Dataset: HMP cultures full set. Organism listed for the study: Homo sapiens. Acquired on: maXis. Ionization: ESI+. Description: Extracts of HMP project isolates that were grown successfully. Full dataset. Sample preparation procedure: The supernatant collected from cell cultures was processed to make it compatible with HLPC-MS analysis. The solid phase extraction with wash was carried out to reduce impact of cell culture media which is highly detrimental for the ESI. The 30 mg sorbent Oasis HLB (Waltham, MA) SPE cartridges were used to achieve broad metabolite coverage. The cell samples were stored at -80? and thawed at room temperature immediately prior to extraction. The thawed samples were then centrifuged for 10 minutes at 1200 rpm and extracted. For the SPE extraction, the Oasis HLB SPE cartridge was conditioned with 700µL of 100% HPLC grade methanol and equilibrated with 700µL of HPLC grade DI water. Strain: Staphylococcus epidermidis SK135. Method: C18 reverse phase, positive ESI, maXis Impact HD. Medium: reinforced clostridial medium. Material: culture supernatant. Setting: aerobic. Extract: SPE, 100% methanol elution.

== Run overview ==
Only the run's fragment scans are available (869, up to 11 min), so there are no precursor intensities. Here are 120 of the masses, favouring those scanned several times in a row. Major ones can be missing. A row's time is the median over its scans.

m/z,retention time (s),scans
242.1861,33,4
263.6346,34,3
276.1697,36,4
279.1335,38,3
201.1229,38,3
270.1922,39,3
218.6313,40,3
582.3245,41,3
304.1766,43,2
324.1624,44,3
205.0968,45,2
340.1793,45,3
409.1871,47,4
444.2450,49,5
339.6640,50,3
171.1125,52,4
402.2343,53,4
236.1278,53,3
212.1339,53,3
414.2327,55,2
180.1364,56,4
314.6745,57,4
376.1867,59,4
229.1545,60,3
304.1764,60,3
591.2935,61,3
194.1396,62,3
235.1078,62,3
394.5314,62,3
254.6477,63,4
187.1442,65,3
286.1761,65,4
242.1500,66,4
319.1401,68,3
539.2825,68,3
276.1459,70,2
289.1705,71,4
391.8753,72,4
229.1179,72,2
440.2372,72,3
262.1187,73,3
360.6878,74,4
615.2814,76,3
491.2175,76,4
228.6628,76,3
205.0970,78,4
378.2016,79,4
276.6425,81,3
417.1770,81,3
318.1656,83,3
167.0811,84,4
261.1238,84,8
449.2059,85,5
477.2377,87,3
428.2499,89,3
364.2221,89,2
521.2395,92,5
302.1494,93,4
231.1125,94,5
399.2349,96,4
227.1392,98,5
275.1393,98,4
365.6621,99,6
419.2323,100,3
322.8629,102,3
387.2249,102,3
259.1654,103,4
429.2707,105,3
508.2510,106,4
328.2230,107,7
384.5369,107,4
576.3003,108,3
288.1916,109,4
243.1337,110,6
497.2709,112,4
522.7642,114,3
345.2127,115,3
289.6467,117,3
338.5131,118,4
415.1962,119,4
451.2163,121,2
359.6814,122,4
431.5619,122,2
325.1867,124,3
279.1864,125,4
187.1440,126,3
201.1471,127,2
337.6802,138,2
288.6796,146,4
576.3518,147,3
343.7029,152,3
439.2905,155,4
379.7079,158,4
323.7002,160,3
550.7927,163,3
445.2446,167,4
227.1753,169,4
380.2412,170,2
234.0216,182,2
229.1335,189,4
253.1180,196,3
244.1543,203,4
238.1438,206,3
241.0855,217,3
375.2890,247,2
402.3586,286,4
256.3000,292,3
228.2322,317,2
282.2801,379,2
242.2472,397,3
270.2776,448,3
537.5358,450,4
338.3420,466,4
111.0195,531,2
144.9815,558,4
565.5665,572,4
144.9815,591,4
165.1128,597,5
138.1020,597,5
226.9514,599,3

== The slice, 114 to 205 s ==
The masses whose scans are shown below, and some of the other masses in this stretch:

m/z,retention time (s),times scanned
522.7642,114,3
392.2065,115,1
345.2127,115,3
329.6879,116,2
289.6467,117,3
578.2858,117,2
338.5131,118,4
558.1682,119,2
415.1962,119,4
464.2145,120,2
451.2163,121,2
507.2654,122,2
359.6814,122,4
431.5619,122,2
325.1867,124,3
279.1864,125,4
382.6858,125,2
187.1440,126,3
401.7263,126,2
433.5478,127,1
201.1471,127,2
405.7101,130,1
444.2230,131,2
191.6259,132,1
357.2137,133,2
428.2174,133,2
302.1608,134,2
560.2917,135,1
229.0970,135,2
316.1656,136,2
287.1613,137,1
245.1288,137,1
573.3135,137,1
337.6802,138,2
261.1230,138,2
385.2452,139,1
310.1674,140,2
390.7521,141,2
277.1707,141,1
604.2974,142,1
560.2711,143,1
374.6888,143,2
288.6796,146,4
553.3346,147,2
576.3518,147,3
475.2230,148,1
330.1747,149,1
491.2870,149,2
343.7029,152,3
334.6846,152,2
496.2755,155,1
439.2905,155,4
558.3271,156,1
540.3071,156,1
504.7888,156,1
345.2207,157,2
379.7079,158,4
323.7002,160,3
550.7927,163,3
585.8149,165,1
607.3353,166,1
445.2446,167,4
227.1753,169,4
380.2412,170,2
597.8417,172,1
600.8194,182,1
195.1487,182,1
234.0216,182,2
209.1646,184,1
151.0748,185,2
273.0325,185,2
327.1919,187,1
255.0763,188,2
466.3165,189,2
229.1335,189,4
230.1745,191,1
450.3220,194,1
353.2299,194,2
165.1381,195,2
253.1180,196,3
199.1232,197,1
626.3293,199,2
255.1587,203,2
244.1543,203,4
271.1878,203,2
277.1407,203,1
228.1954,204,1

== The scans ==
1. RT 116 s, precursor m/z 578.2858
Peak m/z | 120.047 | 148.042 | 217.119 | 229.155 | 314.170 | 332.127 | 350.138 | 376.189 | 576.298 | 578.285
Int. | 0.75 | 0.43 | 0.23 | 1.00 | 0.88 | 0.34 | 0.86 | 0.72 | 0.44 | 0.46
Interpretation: C24H44N5O9S+; most likely C24H43N5O9S as [M+H]+. No structure assigned.
Chance of each structure for C24H43N5O9S [M+H]+: 0.07 CC(C)CC(NC(=O)C1CCCN1C(=O)C(CCS(C)=O)NC(=O)C(NC(=O)C(N)C(C)O)C(C)O)C(=O)O (in silico); 0.03 CCC(C)C(NC(=O)C1CCCN1C(=O)C(CCS(C)=O)NC(=O)C(NC(=O)C(N)C(C)O)C(C)O)C(=O)O (in silico); 0.90 none of these
Peak formulas, by exact mass: 578.285: C24H44N5O9S+ precursor; 376.189: C16H30N3O5S+; 350.138: C13H24N3O6S+; 332.127: C13H22N3O5S+; 314.170: C14H24N3O5+; 229.155: C11H21N2O3+; 217.119: C9H17N2O4+; 148.042: C5H10NO2S+; 120.047: C4H10NOS+

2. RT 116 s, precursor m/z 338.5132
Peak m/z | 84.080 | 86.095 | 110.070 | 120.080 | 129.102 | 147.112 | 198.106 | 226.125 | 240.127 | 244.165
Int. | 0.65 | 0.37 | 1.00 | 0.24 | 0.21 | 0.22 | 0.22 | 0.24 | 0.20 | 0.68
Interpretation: Fragments with one fitting formula: 86.095 C5H12N+, 84.080 C5H10N+.

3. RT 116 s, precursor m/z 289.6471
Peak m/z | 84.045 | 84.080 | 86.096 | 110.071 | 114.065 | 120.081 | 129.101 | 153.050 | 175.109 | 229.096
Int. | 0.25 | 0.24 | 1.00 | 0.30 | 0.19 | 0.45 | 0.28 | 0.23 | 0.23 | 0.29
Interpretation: Fragments with one fitting formula: 86.096 C5H12N+, 84.080 C5H10N+, 84.045 C4H6NO+.

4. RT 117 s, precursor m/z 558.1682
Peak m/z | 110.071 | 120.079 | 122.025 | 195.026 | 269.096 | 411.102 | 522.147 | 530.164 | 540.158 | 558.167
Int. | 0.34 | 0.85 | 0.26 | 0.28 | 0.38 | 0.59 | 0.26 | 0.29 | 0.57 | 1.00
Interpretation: C22H32N5O8S2+; most likely C22H31N5O8S2 as [M+H]+. No structure assigned. A better scan would help confirm this.
Peak formulas, by exact mass: 558.167: C22H32N5O8S2+ precursor; 540.158: C22H30N5O7S2+ (loss of H2O); 522.147: C22H28N5O6S2+ (loss of 2 H2O); 110.071: C5H8N3+

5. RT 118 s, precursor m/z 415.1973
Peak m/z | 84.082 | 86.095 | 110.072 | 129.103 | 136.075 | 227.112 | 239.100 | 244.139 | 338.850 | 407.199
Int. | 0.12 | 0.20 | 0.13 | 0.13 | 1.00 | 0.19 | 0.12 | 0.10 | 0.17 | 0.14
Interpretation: C21H27N4O5+; most likely C21H26N4O5 as [M+H]+. No structure assigned. A better scan would help confirm this.
Peak formulas, by exact mass: 227.112: C9H15N4O3+; 136.075: C8H10NO+; 86.095: C5H12N+; 84.082: C5H10N+

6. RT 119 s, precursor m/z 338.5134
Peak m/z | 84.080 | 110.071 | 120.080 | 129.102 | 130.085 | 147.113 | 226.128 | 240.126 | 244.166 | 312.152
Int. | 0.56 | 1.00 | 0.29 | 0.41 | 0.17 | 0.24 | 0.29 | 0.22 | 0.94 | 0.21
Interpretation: Fragments with one fitting formula: 84.080 C5H10N+.

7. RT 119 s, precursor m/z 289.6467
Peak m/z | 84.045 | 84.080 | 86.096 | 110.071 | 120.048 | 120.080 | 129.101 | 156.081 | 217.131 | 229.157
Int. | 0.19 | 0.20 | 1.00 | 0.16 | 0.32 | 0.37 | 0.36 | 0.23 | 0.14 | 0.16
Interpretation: Fragments with one fitting formula: 86.096 C5H12N+, 84.080 C5H10N+, 84.045 C4H6NO+.

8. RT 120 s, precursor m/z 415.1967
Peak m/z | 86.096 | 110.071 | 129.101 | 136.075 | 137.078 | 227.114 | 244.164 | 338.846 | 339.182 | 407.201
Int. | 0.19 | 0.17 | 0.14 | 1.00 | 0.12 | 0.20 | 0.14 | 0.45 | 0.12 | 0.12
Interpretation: Best ion formula, uncertain: C21H27N4O5+. A better scan would help confirm this.
Peak formulas, by exact mass: 244.164: C11H22N3O3+; 136.075: C8H10NO+; 110.071: C5H8N3+; 86.096: C5H12N+

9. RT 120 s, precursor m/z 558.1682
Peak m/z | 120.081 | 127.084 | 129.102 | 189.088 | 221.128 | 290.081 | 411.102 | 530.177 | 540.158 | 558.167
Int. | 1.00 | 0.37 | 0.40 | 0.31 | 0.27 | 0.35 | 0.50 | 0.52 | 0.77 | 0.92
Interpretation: Composition C22H32N5O8S2+; not identified further.
Peak formulas, by exact mass: 558.167: C22H32N5O8S2+ precursor; 540.158: C22H30N5O7S2+ (loss of H2O); 221.128: C12H17N2O2+; 189.088: C10H11N3O+•

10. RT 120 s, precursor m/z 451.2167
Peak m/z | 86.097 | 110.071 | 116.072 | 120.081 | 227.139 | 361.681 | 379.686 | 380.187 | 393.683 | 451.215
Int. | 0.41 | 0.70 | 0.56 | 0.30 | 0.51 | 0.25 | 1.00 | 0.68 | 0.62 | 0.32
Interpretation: Fragments with one fitting formula: 86.097 C5H12N+.

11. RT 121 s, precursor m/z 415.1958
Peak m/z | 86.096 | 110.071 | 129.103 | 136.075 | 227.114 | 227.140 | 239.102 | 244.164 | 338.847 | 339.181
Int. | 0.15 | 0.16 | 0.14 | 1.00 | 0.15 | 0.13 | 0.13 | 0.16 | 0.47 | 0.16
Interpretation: Best ion formula, uncertain: C21H27N4O5+. A better scan would help confirm this.
Peak formulas, by exact mass: 339.181: C19H23N4O2+ (loss of C2H4O3); 244.164: C11H22N3O3+; 239.102: C11H15N2O4+; 227.140: C11H19N2O3+; 227.114: C9H15N4O3+; 136.075: C8H10NO+; 110.071: C5H8N3+; 86.096: C5H12N+

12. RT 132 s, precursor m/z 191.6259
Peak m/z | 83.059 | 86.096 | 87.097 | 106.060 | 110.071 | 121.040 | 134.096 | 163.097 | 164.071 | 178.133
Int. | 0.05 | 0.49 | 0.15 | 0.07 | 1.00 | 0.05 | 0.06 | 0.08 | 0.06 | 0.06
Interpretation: Unknown.

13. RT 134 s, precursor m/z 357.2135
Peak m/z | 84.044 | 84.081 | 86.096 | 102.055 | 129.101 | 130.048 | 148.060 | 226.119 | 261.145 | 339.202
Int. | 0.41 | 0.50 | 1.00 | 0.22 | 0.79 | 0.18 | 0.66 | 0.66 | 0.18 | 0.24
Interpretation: C16H29N4O5+; most likely C16H28N4O5 as [M+H]+. No structure assigned.
Peak formulas, by exact mass: 339.202: C16H27N4O4+ (loss of H2O); 148.060: C5H10NO4+; 102.055: C4H8NO2+; 86.096: C5H12N+; 84.081: C5H10N+; 84.044: C4H6NO+

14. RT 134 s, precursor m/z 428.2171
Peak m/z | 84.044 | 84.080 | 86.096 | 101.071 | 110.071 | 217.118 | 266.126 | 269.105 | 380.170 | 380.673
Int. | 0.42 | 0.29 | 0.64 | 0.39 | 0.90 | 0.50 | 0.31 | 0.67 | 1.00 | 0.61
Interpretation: Fragments with one fitting formula: 101.071 C4H9N2O+, 86.096 C5H12N+, 84.080 C5H10N+, 84.044 C4H6NO+. Ranked ion formulas (unconfirmed): C23H30N3O5+, score 0.35.

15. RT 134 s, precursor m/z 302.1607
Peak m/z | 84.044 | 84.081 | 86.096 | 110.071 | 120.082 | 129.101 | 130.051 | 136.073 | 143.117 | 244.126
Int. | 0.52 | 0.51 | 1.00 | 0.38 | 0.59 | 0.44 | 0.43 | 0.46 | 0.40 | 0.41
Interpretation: Fragments with one fitting formula: 86.096 C5H12N+, 84.081 C5H10N+, 84.044 C4H6NO+.

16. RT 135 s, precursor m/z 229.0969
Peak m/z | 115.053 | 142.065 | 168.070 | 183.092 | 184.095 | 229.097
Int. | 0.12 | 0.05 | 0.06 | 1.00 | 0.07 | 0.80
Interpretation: Likely CC1=NC(C(=O)O)Cc2c1[nH]c1ccccc21 (C13H12N2O2, [M+H]+).
Chance of each structure for C13H12N2O2 [M+H]+: 0.72 CC1=NC(C(=O)O)Cc2c1[nH]c1ccccc21; 0.28 none of these
Peak formulas, by exact mass: 229.097: C13H13N2O2+ precursor; 183.092: C12H11N2+ (loss of CH2O2); 142.065: C10H8N+ (loss of C3H5NO2); 115.053: C9H7+

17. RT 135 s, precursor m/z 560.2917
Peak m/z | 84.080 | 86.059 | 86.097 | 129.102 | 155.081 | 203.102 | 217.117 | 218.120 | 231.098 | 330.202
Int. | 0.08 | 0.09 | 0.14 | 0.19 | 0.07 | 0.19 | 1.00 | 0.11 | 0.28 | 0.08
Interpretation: C24H42N5O10+; most likely C24H41N5O10 as [M+H]+. No structure assigned.
Peak formulas, by exact mass: 330.202: C15H28N3O5+; 231.098: C9H15N2O5+; 217.117: C9H17N2O4+; 203.102: C8H15N2O4+; 155.081: C7H11N2O2+; 86.097: C5H12N+; 86.059: C4H8NO+; 84.080: C5H10N+

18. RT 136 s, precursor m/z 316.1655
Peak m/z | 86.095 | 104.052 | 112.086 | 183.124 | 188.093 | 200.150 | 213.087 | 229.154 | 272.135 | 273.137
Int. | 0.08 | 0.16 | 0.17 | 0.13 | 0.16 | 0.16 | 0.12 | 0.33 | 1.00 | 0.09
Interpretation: Best ion formula, uncertain: C17H22N3O3+. This ion alone may not settle the call.

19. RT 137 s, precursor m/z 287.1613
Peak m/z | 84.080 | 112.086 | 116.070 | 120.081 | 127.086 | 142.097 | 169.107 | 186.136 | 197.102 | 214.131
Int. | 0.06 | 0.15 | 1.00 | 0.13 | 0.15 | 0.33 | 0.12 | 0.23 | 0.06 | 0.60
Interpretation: Fragments with one fitting formula: 116.070 C5H10NO2+, 84.080 C5H10N+.

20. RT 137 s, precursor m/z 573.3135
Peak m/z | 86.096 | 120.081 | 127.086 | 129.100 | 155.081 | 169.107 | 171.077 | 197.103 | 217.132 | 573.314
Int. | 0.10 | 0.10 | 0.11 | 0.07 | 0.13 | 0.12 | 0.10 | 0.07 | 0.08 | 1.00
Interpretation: C27H41N8O6+; most likely C27H40N8O6 as [M+H]+. No structure assigned. A better scan would help confirm this.
Peak formulas, by exact mass: 573.314: C27H41N8O6+ precursor; 217.132: C13H17N2O+; 171.077: C7H11N2O3+; 169.107: C7H13N4O+; 155.081: C7H11N2O2+; 127.086: C6H11N2O+; 86.096: C5H12N+

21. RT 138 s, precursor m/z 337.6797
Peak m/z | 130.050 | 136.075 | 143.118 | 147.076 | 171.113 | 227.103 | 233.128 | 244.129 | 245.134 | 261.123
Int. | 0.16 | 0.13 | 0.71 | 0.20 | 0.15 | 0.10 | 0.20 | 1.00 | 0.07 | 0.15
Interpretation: Fragments with one fitting formula: 130.050 C5H8NO3+.

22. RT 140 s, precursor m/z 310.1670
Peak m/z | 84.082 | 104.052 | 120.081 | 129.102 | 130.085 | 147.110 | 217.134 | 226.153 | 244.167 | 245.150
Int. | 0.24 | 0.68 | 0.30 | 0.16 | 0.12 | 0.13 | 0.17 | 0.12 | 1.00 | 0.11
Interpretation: Unassigned.

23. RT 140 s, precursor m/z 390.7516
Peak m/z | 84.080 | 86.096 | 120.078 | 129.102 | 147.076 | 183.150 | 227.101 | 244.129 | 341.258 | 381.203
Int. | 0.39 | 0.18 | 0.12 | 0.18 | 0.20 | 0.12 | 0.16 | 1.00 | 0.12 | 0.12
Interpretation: Fragments with one fitting formula: 86.096 C5H12N+, 84.080 C5H10N+.

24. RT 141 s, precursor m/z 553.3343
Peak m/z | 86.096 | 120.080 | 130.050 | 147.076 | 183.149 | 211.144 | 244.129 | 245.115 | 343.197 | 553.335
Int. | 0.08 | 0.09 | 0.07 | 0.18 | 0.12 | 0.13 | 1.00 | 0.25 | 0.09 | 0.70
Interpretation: Tentatively CC(C)CC(N)C(=O)N1CCCC1C(=O)NC(C(=O)N1CCCC1C(=O)NC(CCC(N)=O)C(=O)O)C(C)C or a related isomer (C26H44N6O7, [M+H]+).
Peak formulas, by exact mass: 553.335: C26H45N6O7+ precursor; 343.197: C15H27N4O5+; 244.129: C10H18N3O4+; 211.144: C11H19N2O2+; 183.149: C10H19N2O+; 147.076: C5H11N2O3+; 130.050: C5H8NO3+; 86.096: C5H12N+

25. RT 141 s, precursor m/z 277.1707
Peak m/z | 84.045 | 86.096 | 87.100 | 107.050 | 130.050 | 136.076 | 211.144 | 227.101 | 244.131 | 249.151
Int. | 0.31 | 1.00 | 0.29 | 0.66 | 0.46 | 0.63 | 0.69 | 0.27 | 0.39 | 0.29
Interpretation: Fragments with one fitting formula: 86.096 C5H12N+, 84.045 C4H6NO+.

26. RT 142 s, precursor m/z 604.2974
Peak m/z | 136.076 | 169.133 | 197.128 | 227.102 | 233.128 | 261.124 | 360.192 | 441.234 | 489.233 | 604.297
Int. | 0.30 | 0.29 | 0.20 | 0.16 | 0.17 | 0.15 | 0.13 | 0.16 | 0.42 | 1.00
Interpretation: [M+H]+ of C29H41N5O9; probably beta-casochemotide-1, CC(C)C(NC(=O)C1CCCN1C(=O)C(N)Cc1ccc(O)cc1)C(=O)NC(CCC(=O)O)C(=O)N1CCCC1C(=O)O or a near isomer.
Peak formulas, by exact mass: 604.297: C29H42N5O9+ precursor; 489.233: C24H33N4O7+; 261.124: C14H17N2O3+; 233.128: C13H17N2O2+; 227.102: C10H15N2O4+; 197.128: C10H17N2O2+; 169.133: C9H17N2O+; 136.076: C8H10NO+

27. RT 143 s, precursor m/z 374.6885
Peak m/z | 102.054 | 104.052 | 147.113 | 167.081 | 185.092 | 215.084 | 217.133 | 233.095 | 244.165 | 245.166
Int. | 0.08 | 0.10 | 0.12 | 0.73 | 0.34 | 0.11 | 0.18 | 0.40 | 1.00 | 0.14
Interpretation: Fragments with one fitting formula: 102.054 C4H8NO2+.

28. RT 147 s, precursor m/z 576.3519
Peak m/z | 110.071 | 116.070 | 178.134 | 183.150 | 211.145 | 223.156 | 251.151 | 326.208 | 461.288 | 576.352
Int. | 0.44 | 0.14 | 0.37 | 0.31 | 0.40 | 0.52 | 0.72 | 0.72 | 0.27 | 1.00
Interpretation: C28H46N7O6+; most likely C28H45N7O6 as [M+H]+. No structure assigned.
Chance of each structure for C28H45N7O6 [M+H]+: 0.13 CC(C)CC(NC(=O)C1CCCN1C(=O)C(CC(C)C)NC(=O)C(N)Cc1cnc[nH]1)C(=O)N1CCCC1C(=O)O; 0.04 CCC(C)C(NC(=O)C1CCCN1C(=O)C(NC(=O)C(N)Cc1cnc[nH]1)C(C)CC)C(=O)N1CCCC1C(=O)O (in silico); 0.03 CCC(C)C(NC(=O)C(N)Cc1cnc[nH]1)C(=O)N1CCCC1C(=O)NC(CC(C)C)C(=O)N1CCCC1C(=O)O (in silico); 0.80 none of these
Peak formulas, by exact mass: 576.352: C28H46N7O6+ precursor; 211.145: C11H19N2O2+; 183.150: C10H19N2O+; 116.070: C5H10NO2+; 110.071: C5H8N3+

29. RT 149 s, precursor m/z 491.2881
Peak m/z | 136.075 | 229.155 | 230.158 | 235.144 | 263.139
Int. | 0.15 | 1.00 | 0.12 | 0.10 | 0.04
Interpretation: Composition C25H39N4O6+; not identified further.
Peak formulas, by exact mass: 263.139: C14H19N2O3+; 235.144: C13H19N2O2+; 229.155: C11H21N2O3+; 136.075: C8H10NO+

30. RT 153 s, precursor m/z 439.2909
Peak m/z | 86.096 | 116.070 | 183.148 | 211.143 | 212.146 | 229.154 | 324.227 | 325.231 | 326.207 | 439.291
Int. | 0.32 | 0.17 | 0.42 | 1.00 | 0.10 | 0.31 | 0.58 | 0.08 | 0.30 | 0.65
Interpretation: C22H39N4O5+; most likely C22H38N4O5 as [M+H]+. No structure assigned.
Chance of each structure for C22H38N4O5 [M+H]+: 0.07 CC(C)CC(N)C(=O)N1CCCC1C(=O)NC(CC(C)C)C(=O)N1CCCC1C(=O)O (in silico); 0.04 CCC(C)C(N)C(=O)N1CCCC1C(=O)NC(CC(C)C)C(=O)N1CCCC1C(=O)O (in silico); 0.03 CCC(C)C(NC(=O)C1CCCN1C(=O)C(N)CC(C)C)C(=O)N1CCCC1C(=O)O (in silico); 0.86 none of these
Peak formulas, by exact mass: 439.291: C22H39N4O5+ precursor; 326.207: C16H28N3O4+; 324.227: C17H30N3O3+; 229.154: C11H21N2O3+; 211.143: C11H19N2O2+; 183.148: C10H19N2O+; 116.070: C5H10NO2+; 86.096: C5H12N+

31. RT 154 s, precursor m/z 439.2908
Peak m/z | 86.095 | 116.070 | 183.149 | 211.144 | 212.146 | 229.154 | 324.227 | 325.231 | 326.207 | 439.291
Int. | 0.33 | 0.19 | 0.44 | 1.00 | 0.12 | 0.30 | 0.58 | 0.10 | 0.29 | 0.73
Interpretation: C22H39N4O5+; most likely C22H38N4O5 as [M+H]+. No structure assigned.
Chance of each structure for C22H38N4O5 [M+H]+: 0.07 CC(C)CC(N)C(=O)N1CCCC1C(=O)NC(CC(C)C)C(=O)N1CCCC1C(=O)O (in silico); 0.04 CCC(C)C(N)C(=O)N1CCCC1C(=O)NC(CC(C)C)C(=O)N1CCCC1C(=O)O (in silico); 0.03 CCC(C)C(NC(=O)C1CCCN1C(=O)C(N)CC(C)C)C(=O)N1CCCC1C(=O)O (in silico); 0.86 none of these
Peak formulas, by exact mass: 439.291: C22H39N4O5+ precursor; 326.207: C16H28N3O4+; 324.227: C17H30N3O3+; 229.154: C11H21N2O3+; 211.144: C11H19N2O2+; 183.149: C10H19N2O+; 116.070: C5H10NO2+; 86.095: C5H12N+

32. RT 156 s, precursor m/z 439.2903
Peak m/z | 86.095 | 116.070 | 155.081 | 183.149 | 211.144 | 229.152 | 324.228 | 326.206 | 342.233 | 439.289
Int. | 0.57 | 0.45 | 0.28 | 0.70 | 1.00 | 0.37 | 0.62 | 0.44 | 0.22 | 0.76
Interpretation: C22H39N4O5+; most likely C22H38N4O5 as [M+H]+. No structure assigned. Likely class: Polypeptides.
Peak formulas, by exact mass: 439.289: C22H39N4O5+ precursor; 326.206: C16H28N3O4+; 324.228: C17H30N3O3+; 229.152: C11H21N2O3+; 211.144: C11H19N2O2+; 183.149: C10H19N2O+; 155.081: C7H11N2O2+; 116.070: C5H10NO2+; 86.095: C5H12N+

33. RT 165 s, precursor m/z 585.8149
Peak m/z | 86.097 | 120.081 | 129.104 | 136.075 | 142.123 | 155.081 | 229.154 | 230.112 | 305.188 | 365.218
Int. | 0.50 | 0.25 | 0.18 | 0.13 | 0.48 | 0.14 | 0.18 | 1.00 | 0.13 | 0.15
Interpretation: Fragments with one fitting formula: 142.123 C8H16NO+, 86.097 C5H12N+.

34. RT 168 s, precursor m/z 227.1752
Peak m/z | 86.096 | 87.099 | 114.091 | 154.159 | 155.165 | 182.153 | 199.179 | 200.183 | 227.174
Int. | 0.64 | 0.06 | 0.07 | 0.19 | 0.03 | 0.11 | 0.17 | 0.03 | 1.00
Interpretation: C12H23N2O2+; most likely C12H22N2O2 as [M+H]+. No structure assigned. Likely class: Carboxylic acids and derivatives.
Chance of each structure for C12H22N2O2 [M+H]+: 0.51 Cyclo(L-leucyl-leucyl), CC(C)CC1NC(=O)C(CC(C)C)NC1=O; 0.04 Cyclo-(Leu-Ile), CCC(C)C1N=C(O)C(CC(C)C)N=C1O; 0.45 none of these
Peak formulas, by exact mass: 227.174: C12H23N2O2+ precursor; 199.179: C11H23N2O+ (loss of CO); 182.153: C11H20NO+ (loss of CH3NO); 154.159: C10H20N+ (loss of C2H3NO2); 114.091: C6H12NO+; 86.096: C5H12N+

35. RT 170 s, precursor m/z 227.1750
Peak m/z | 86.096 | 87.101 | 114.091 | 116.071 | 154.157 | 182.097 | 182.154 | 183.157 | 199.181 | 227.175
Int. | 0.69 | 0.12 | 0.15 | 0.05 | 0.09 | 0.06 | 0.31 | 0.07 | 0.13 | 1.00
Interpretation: C12H23N2O2+; most likely C12H22N2O2 as [M+H]+. No structure assigned.
Chance of each structure for C12H22N2O2 [M+H]+: 0.51 Cyclo(L-leucyl-leucyl), CC(C)CC1NC(=O)C(CC(C)C)NC1=O; 0.04 Cyclo-(Leu-Ile), CCC(C)C1N=C(O)C(CC(C)C)N=C1O; 0.45 none of these
Peak formulas, by exact mass: 227.175: C12H23N2O2+ precursor; 199.181: C11H23N2O+ (loss of CO); 182.154: C11H20NO+ (loss of CH3NO); 154.157: C10H20N+ (loss of C2H3NO2); 116.071: C5H10NO2+; 114.091: C6H12NO+; 86.096: C5H12N+

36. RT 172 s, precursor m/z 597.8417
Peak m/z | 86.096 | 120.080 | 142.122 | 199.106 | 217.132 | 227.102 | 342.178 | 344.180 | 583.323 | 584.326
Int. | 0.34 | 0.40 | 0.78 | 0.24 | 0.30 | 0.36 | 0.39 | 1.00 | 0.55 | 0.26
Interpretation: Fragments with one fitting formula: 86.096 C5H12N+.

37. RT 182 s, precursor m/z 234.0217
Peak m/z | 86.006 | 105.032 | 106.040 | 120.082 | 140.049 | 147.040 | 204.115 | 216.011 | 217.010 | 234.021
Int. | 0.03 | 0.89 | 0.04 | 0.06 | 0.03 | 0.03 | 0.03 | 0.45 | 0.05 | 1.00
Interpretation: C11H8NO3S+; most likely C11H7NO3S as [M+H]+. No structure assigned.
Chance of each structure for C11H7NO3S [M+H]+: 0.39 2-benzoyl-1,3-thiazole-4-carboxylic acid, O=C(O)c1csc(C(=O)c2ccccc2)n1; 0.26 5-benzoyl-1,2-thiazole-3-carboxylic acid, O=C(O)c1cc(C(=O)c2ccccc2)sn1; 0.35 none of these
Peak formulas, by exact mass: 234.021: C11H8NO3S+ precursor; 216.011: C11H6NO2S+ (loss of H2O); 105.032: C7H5O+

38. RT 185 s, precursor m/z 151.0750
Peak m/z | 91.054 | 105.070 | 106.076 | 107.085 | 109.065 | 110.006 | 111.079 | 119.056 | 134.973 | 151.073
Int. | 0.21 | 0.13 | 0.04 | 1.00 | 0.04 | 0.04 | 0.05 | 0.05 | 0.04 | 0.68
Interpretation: C9H10O2, seen as [M+H]+. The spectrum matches 3,4-Dimethylbenzoic acid, Cc1ccc(C(=O)O)cc1C (MSI level 2). The spectrum does not separate it from Hydrocinnamic acid (O=C(O)CCc1ccccc1).
Peak formulas, by exact mass: 151.073: C9H11O2+ precursor; 109.065: C7H9O+ (loss of C2H2O); 107.085: C8H11+ (loss of CO2); 105.070: C8H9+ (loss of CH2O2); 91.054: C7H7+ (loss of C2H4O2)

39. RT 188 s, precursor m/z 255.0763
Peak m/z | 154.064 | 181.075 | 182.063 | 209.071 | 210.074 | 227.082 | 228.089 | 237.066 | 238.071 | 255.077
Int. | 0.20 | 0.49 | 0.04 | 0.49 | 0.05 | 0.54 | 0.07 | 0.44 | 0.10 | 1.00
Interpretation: C14H11N2O3+; most likely C14H10N2O3 as [M+H]+. No structure assigned.
Chance of each structure for C14H10N2O3 [M+H]+: 0.15 9H-Pyrido(3,4-b)indole-3-carboxylic acid, 1-acetyl-, CC(=O)c1nc(C(=O)O)cc2c1[nH]c1ccccc12; 0.10 O=C(O)c1cc2c([nH]c3ccccc32)c(C=CO)n1 (in silico); 0.75 none of these
Peak formulas, by exact mass: 255.077: C14H11N2O3+ precursor; 237.066: C14H9N2O2+ (loss of H2O); 227.082: C13H11N2O2+ (loss of CO); 209.071: C13H9N2O+ (loss of CH2O2); 181.075: C12H9N2+ (loss of C2H2O3); 154.064: C11H8N+

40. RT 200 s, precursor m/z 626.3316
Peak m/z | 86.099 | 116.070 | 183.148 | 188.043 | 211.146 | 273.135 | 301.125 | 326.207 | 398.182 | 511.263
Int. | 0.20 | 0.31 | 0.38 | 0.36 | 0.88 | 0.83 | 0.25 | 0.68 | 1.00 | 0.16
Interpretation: C31H44N7O7+; most likely C31H43N7O7 as [M+H]+. No structure assigned.
Peak formulas, by exact mass: 511.263: C26H35N6O5+; 398.182: C20H24N5O4+; 301.125: C10H17N6O5+; 211.146: C16H19+; 183.148: C10H19N2O+; 116.070: C5H10NO2+

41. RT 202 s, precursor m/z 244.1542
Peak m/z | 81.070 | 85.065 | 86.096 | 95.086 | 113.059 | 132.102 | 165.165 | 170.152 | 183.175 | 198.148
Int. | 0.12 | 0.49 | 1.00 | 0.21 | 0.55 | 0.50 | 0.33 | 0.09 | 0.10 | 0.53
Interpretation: Composition C12H22NO4+; not identified further. Likely class: Carboxylic acids and derivatives.
Peak formulas, by exact mass: 198.148: C11H20NO2+ (loss of CH2O2); 170.152: C10H20NO+ (loss of C2H2O3); 132.102: C6H14NO2+; 113.059: C6H9O2+; 95.086: C7H11+; 86.096: C5H12N+; 85.065: C5H9O+; 81.070: C6H9+

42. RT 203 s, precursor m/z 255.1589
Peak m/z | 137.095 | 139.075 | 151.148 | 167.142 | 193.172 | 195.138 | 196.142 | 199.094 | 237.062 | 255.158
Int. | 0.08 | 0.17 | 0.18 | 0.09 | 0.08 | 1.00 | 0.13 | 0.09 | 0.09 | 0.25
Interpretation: Composition C14H23O4+; not identified further.
Peak formulas, by exact mass: 255.158: C14H23O4+ precursor; 195.138: C12H19O2+ (loss of C2H4O2); 167.142: C11H19O+ (loss of C3H4O3); 151.148: C11H19+; 139.075: C8H11O2+; 137.095: C9H13O+

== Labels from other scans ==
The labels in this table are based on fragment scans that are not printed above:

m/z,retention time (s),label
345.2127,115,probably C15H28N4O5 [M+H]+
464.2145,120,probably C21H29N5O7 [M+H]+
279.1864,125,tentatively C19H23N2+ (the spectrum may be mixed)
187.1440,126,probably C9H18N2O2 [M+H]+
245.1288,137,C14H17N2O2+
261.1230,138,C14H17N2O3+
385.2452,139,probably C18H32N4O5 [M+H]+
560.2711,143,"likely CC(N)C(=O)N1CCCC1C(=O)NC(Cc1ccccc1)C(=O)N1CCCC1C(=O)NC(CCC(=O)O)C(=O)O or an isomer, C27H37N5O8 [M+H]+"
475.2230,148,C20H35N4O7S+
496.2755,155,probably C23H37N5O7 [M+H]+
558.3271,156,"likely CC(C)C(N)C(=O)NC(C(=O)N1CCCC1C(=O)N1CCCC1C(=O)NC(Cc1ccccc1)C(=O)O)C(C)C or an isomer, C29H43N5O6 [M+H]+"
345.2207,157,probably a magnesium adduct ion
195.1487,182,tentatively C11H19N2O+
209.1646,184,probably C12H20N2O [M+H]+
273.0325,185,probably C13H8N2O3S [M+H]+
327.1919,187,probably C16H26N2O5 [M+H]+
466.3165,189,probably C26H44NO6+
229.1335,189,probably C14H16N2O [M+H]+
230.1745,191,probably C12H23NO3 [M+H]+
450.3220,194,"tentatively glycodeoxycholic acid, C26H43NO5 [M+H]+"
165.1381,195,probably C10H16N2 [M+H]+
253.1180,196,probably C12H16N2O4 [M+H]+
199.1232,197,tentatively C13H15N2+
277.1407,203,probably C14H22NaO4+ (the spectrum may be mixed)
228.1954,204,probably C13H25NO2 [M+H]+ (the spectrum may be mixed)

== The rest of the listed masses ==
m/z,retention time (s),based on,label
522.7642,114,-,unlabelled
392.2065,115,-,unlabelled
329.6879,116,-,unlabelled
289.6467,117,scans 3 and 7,unlabelled
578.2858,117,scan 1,probably C24H43N5O9S [M+H]+
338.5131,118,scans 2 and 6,unlabelled
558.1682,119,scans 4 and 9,probably C22H31N5O8S2 [M+H]+
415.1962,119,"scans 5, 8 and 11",probably C21H26N4O5 [M+H]+
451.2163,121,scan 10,unlabelled
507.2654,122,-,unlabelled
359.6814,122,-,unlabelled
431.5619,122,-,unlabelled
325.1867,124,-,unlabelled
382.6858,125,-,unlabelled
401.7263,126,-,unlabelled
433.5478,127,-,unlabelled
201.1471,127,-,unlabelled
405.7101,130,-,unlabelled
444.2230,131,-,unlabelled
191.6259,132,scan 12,unlabelled
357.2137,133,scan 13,probably C16H28N4O5 [M+H]+
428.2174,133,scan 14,unlabelled
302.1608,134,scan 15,unlabelled
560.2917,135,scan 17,probably C24H41N5O10 [M+H]+
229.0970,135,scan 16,"likely CC1=NC(C(=O)O)Cc2c1[nH]c1ccccc21, C13H12N2O2 [M+H]+"
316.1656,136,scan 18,tentatively C17H22N3O3+
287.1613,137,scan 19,unlabelled
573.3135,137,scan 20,probably C27H40N8O6 [M+H]+
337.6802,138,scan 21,unlabelled
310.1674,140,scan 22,unlabelled
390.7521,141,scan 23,unlabelled
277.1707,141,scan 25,unlabelled
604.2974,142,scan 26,"likely beta-casochemotide-1 or an isomer, C29H41N5O9 [M+H]+"
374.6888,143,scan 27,unlabelled
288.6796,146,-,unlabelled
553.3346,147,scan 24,"tentatively CC(C)CC(N)C(=O)N1CCCC1C(=O)NC(C(=O)N1CCCC1C(=O)NC(CCC(N)=O)C(=O)O)C(C)C or an isomer, C26H44N6O7 [M+H]+"
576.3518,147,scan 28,probably C28H45N7O6 [M+H]+
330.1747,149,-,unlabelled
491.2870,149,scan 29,C25H39N4O6+
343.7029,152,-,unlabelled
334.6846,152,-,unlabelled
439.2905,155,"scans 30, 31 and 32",probably C22H38N4O5 [M+H]+
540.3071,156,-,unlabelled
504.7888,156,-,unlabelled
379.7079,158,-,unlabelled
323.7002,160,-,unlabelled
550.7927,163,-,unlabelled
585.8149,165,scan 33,unlabelled
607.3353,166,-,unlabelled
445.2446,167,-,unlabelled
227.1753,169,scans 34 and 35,probably C12H22N2O2 [M+H]+
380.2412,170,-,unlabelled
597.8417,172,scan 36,unlabelled
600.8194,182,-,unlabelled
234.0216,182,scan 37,probably C11H7NO3S [M+H]+
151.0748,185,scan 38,"putatively 3,4-Dimethylbenzoic acid or an isomer, C9H10O2 [M+H]+"
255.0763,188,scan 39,probably C14H10N2O3 [M+H]+
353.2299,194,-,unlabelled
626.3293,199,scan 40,probably C31H43N7O7 [M+H]+
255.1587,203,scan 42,C14H23O4+
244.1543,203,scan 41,C12H22NO4+
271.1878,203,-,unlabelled